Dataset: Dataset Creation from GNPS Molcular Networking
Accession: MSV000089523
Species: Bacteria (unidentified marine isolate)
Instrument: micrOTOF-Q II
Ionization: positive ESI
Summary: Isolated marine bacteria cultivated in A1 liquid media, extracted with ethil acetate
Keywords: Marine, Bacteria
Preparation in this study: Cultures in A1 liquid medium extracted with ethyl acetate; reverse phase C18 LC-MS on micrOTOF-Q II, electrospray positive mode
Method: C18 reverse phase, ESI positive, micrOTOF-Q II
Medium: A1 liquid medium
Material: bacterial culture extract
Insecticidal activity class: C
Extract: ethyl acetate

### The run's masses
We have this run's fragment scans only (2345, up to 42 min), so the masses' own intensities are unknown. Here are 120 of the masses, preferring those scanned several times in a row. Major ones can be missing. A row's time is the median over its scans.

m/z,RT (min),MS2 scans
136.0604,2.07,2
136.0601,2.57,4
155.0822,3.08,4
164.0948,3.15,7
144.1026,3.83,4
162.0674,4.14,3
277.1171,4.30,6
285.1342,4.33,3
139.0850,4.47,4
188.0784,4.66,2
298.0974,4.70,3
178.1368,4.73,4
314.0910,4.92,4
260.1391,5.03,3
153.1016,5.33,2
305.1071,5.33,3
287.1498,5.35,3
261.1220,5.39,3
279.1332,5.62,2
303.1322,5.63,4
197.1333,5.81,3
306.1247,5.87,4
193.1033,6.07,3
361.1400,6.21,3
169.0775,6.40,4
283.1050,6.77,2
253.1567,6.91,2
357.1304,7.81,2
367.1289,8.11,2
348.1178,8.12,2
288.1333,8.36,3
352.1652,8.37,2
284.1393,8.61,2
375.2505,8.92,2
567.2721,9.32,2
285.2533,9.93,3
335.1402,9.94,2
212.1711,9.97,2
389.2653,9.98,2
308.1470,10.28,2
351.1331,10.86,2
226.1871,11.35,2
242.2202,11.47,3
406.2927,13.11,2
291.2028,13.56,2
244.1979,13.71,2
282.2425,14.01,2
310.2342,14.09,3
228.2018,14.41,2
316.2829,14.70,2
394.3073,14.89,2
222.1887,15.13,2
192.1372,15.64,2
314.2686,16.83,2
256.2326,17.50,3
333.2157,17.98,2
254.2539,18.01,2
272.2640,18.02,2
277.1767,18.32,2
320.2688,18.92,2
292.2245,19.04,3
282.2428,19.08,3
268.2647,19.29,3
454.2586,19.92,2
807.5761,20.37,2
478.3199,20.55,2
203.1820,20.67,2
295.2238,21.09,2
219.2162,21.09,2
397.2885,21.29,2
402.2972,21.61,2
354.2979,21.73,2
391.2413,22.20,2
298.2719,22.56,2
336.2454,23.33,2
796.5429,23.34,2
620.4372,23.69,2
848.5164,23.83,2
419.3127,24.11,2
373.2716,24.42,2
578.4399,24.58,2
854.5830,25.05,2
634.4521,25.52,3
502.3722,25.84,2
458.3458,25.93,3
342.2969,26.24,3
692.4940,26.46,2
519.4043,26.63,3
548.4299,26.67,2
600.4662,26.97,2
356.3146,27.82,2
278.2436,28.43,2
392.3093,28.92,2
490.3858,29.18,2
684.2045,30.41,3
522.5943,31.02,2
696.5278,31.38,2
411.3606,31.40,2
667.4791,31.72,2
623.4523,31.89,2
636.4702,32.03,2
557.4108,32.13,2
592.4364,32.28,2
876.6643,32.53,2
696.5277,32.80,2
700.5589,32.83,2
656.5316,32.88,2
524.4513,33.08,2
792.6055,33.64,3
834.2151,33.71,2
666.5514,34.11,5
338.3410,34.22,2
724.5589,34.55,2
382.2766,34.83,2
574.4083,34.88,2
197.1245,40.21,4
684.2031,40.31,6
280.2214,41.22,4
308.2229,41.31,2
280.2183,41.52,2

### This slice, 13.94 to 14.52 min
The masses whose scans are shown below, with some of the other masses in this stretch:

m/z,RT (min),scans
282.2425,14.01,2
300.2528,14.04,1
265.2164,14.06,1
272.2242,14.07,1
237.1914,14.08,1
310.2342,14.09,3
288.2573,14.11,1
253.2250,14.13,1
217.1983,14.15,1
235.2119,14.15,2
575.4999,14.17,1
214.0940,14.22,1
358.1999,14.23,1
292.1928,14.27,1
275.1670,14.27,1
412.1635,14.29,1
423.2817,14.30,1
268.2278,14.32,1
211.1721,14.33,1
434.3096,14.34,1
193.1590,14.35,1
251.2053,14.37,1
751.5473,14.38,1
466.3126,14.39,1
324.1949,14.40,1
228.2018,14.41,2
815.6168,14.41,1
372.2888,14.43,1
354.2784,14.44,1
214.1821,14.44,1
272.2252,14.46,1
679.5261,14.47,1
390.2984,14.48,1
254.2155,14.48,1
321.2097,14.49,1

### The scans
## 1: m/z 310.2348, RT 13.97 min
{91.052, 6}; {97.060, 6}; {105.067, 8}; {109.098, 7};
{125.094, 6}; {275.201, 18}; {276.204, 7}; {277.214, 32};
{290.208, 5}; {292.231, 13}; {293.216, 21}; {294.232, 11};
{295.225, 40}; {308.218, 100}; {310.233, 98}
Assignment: Candidate ion formulas, none certain: C18H32NO3+ 0.16.

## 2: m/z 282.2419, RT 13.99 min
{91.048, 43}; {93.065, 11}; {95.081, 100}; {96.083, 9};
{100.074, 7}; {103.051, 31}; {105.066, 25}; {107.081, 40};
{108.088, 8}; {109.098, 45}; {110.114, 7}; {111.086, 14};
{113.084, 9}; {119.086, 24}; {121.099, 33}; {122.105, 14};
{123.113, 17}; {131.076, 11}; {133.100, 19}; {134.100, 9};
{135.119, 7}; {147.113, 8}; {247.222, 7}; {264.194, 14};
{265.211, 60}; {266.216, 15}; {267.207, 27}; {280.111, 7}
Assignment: Tentative composition C17H32NO2+. Some main peaks are unassigned, so the spectrum may be mixed.

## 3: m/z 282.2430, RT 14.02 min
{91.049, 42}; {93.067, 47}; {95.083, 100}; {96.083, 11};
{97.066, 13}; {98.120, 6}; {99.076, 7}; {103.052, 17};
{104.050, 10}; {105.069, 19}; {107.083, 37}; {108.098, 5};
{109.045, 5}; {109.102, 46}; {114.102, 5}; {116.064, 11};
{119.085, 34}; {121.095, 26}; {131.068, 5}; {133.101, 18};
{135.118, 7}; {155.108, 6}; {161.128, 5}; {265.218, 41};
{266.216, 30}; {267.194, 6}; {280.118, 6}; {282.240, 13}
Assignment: Tentative composition C17H32NO2+. Some main peaks are unassigned, so the spectrum may be mixed.

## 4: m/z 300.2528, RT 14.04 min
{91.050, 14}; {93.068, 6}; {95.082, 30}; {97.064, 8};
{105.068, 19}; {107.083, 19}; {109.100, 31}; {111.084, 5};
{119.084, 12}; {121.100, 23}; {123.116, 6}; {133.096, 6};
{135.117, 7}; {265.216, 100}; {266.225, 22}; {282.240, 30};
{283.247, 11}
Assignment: Composition C17H34NO3+; not identified further. Estimated probability 0.98.
Assigned peaks: 282.240 C17H32NO2+ loss of H2O; 265.216 C17H29O2+ loss of H2O + NH3; 135.117 C10H15+; 123.116 C9H15+ loss of C8H19NO3; 121.100 C9H13+; 119.084 C9H11+; 109.100 C8H13+ loss of C9H21NO3; 107.083 C8H11+; 105.068 C8H9+; 97.064 C6H9O+; 93.068 C7H9+

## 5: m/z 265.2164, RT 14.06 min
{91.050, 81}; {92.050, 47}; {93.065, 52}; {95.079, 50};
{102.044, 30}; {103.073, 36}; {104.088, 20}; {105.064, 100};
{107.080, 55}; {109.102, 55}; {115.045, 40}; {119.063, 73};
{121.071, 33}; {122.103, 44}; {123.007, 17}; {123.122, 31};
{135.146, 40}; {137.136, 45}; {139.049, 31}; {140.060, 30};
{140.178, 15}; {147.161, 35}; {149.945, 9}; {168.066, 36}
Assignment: Tentative composition C17H29O2+. This ion alone may not settle the call. Some main peaks are unassigned, so the spectrum may be mixed.

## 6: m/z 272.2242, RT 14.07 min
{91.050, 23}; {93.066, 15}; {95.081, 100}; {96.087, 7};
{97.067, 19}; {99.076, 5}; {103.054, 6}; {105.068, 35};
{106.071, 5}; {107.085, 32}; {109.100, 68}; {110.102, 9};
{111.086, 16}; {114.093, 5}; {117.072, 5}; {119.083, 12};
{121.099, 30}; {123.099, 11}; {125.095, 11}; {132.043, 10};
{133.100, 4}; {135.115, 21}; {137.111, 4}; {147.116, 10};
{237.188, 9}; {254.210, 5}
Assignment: Likely formula C15H26O3 ([M+NH4]+, ion C15H30NO3+). Estimated probability 0.84.
Assigned peaks: 254.210 C15H28NO2+ loss of H2O; 147.116 C11H15+; 135.115 C10H15+; 133.100 C10H13+; 125.095 C8H13O+ loss of C7H17NO2; 121.099 C9H13+; 119.083 C9H11+; 109.100 C8H13+ loss of C7H17NO3; 107.085 C8H11+; 105.068 C8H9+; 103.054 C8H7+

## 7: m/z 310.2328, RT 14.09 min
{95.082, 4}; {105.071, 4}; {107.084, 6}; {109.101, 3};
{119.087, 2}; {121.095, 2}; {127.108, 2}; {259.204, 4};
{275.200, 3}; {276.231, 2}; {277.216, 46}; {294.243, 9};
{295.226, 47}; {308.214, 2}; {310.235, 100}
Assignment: Tentative composition C16H33NNaO3+. This ion alone may not settle the call.

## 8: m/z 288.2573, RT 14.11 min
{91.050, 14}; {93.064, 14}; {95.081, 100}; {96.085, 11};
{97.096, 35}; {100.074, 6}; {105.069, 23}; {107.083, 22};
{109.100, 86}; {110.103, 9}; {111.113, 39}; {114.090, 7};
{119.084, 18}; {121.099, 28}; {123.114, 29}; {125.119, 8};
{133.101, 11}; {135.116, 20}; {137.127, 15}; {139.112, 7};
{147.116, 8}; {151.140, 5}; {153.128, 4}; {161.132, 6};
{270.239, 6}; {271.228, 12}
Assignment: Tentative composition C16H34NO3+. Some main peaks are unassigned, so the spectrum may be mixed.

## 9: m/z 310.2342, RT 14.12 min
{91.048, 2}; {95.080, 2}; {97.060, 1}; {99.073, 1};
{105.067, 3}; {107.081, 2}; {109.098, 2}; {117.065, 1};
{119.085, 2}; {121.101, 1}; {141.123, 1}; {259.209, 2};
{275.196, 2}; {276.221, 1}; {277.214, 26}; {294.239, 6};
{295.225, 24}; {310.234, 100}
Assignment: Tentative composition C16H33NNaO3+. This ion alone may not settle the call.

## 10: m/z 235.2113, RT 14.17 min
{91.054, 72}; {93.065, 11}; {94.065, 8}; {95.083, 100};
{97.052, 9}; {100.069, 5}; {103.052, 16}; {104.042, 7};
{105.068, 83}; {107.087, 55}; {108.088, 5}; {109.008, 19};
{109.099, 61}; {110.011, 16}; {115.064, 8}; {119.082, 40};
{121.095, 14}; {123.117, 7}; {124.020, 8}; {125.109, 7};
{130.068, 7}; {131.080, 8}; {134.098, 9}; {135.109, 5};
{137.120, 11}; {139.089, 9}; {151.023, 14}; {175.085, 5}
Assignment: Fragments with one fitting formula: 121.095 C4H13N2O2+.

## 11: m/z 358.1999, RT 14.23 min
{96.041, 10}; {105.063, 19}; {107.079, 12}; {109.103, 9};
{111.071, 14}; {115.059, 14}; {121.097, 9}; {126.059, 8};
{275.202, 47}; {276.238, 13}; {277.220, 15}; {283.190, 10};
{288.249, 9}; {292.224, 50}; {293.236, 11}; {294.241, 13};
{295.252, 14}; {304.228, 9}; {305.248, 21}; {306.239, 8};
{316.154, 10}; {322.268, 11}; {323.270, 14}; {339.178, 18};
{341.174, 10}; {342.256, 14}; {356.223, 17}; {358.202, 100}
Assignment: Neutral losses: NH3 to 341.174, C3H6 to 316.154. Fragments with one fitting formula: 107.079 C3H11N2O2+, 105.063 C3H9N2O2+.

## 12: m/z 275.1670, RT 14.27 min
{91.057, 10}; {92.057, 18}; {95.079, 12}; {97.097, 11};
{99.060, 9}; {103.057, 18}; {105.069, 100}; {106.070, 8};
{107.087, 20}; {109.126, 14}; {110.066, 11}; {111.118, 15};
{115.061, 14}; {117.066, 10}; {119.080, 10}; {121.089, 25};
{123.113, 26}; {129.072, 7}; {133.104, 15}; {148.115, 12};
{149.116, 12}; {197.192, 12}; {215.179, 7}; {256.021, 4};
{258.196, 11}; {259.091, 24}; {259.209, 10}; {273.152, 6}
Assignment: Fragments with one fitting formula: 149.116 C7H17O3+, 107.087 C8H11+.

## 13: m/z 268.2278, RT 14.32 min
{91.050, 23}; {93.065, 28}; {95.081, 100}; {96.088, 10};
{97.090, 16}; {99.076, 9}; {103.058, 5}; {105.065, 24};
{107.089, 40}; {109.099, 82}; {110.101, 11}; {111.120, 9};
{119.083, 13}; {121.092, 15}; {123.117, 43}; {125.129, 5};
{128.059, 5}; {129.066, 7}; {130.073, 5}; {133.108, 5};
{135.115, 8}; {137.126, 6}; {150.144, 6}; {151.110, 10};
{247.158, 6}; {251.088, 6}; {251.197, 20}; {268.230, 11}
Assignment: Composition C16H30NO2+; not identified further. Some main peaks are unassigned, so the spectrum may be mixed.

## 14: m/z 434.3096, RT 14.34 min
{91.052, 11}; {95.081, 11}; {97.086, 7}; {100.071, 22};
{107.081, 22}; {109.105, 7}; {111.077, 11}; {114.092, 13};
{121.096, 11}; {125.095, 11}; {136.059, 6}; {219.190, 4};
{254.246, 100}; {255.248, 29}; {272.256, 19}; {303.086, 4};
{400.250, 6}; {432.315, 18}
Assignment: Neutral losses: C6H10O5 to 272.256, C6H12O6 to 254.246. Fragments with one fitting formula: 114.092 C6H12NO+.

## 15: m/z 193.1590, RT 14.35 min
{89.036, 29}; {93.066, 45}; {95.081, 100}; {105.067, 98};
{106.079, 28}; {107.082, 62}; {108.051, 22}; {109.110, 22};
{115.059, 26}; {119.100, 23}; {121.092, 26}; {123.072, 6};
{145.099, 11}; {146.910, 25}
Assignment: Tentative composition C13H21O+. The call may need more than this one scan. Some main peaks are unassigned, so the spectrum may be mixed.

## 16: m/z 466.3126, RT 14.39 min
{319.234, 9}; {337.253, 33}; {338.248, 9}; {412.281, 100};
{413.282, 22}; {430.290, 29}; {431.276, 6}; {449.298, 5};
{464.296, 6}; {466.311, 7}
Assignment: [M+H]+ of C26H43NO6; best candidate, uncertain: glycocholic acid, CC(CCC(=O)NCC(=O)O)C1CCC2C3C(O)CC4CC(O)CCC4(C)C3CC(O)C12C. Estimated probability 0.55. Class: Steroids and steroid derivatives.
Assigned peaks: 466.311 precursor; 431.276 C26H39O5+ loss of H2O + NH3; 430.290 C26H40NO4+ loss of 2 H2O; 412.281 C26H38NO3+ loss of 3 H2O
Possible structures for C26H43NO6 [M+H]+ (probability): 0.55 glycocholic acid, CC(CCC(=O)NCC(=O)O)C1CCC2C3C(O)CC4CC(O)CCC4(C)C3CC(O)C12C; 0.12 CC(CCC(=O)NCC(=O)O)C1CCC2C3(O)CCC4CC(O)CCC4(C)C3CC(O)C12C; 0.33 other

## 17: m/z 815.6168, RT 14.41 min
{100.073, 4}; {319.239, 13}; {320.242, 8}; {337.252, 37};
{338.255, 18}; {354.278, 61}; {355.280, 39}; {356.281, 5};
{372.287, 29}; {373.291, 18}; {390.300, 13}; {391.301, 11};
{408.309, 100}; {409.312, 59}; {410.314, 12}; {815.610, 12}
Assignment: Composition C48H83N2O8+; not identified further. Estimated probability 0.92.
Assigned peaks: 815.610 precursor; 408.309 C24H42NO4+; 390.300 C24H40NO3+; 372.287 C24H38NO2+; 355.280 C21H39O4+; 354.278 C24H36NO+; 337.252 C24H33O+; 320.242 C16H34NO5+

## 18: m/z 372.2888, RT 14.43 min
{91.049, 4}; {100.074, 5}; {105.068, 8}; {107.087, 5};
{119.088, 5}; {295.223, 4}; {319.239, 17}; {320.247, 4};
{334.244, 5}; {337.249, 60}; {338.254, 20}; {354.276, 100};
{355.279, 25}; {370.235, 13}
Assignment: Composition C24H38NO2+; not identified further. Estimated probability 0.97. Class: Steroids and steroid derivatives.
Assigned peaks: 354.276 C24H36NO+ loss of H2O; 337.249 C24H33O+ loss of H2O + NH3; 319.239 C24H31+ loss of 2 H2O + NH3; 107.087 C8H11+; 105.068 C8H9+; 100.074 C5H10NO+
Possible structures (probability): 0.24 CC(CCC(N)=O)C1CCC2C3C(O)CC4CC(O)CCC4(C)C3CC(O)C12C as [M+H-2H2O]+; 0.20 CC(CCC(N)=O)C1CCC2=C3CCC4CC(O)CCC4(C)C3CC(O)C21C as [M+H-H2O]+; 0.07 CC(CCC(N)=O)C1CCC2C3C(=O)CC4CC(O)CCC4(C)C3CCC12C as [M+H-H2O]+; 0.49 other

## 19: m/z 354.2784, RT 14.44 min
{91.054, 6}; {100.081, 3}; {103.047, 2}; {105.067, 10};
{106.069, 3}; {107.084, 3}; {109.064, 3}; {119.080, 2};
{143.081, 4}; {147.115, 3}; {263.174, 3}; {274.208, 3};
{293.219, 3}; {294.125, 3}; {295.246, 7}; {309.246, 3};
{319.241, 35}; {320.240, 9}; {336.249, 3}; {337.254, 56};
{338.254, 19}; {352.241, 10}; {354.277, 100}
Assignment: Composition C24H36NO+; not identified further. This ion alone may not settle the call. Estimated probability 0.93.
Assigned peaks: 354.277 precursor; 337.254 C24H33O+ loss of NH3; 319.241 C24H31+ loss of H2O + NH3; 147.115 C11H15+; 109.064 C7H9O+; 107.084 C8H11+; 91.054 C7H7+

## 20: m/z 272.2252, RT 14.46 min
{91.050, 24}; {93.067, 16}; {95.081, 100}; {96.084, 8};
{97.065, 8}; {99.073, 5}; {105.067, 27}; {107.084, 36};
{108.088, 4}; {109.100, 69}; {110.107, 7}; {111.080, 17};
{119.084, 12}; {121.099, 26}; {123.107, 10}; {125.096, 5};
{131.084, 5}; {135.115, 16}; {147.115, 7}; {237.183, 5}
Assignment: Likely formula C15H26O3 ([M+NH4]+, ion C15H30NO3+). Some main peaks are unassigned, so the spectrum may be mixed.

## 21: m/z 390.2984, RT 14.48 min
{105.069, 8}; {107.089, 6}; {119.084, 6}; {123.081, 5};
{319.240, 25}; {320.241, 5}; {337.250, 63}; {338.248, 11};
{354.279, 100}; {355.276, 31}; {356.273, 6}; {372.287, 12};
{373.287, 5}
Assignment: Composition C24H40NO3+; not identified further. Estimated probability 0.99. Class: Steroids and steroid derivatives.
Assigned peaks: 372.287 C24H38NO2+ loss of H2O; 354.279 C24H36NO+ loss of 2 H2O; 338.248 C23H32NO+; 337.250 C24H33O+ loss of 2 H2O + NH3; 319.240 C24H31+; 123.081 C8H11O+; 119.084 C9H11+; 105.069 C8H9+

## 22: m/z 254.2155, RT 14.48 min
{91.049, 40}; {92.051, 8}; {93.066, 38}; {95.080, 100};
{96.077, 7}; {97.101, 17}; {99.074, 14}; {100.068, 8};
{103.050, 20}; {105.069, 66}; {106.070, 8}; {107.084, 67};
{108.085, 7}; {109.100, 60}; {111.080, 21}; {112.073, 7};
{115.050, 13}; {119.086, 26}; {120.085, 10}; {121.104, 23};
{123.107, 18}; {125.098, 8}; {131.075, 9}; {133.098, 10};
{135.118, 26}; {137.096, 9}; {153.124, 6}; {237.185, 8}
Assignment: No annotation.

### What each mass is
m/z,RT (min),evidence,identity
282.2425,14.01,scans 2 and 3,tentatively C17H32NO2+ (the spectrum may be mixed)
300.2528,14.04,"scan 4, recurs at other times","C17H34NO3+ (perhaps background, or a peak's tail)"
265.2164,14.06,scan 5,tentatively C17H29O2+ (the spectrum may be mixed)
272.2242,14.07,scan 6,probably C15H26O3 [M+NH4]+
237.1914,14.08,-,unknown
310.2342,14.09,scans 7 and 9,tentatively C16H33NNaO3+
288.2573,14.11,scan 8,tentatively C16H34NO3+ (the spectrum may be mixed)
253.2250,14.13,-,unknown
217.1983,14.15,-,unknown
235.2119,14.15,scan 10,unknown
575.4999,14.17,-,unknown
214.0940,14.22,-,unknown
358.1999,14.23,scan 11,unknown
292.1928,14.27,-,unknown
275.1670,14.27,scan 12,unknown
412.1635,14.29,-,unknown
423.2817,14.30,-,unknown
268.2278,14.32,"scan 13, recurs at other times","probably C16H30NO2+ (the spectrum may be mixed) (perhaps background, or a peak's tail)"
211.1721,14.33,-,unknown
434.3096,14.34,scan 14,unknown
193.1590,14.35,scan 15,tentatively C13H21O+ (the spectrum may be mixed)
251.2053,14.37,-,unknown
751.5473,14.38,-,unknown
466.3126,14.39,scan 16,"tentatively glycocholic acid, C26H43NO6 [M+H]+"
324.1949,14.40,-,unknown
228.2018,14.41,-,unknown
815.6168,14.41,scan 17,C48H83N2O8+
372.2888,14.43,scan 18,C24H38NO2+
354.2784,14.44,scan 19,probably C24H36NO+
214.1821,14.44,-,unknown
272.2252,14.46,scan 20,probably C15H26O3 [M+NH4]+ (the spectrum may be mixed)
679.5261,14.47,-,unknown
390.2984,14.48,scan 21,C24H40NO3+
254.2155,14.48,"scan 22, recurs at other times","unknown (perhaps background, or a peak's tail)"
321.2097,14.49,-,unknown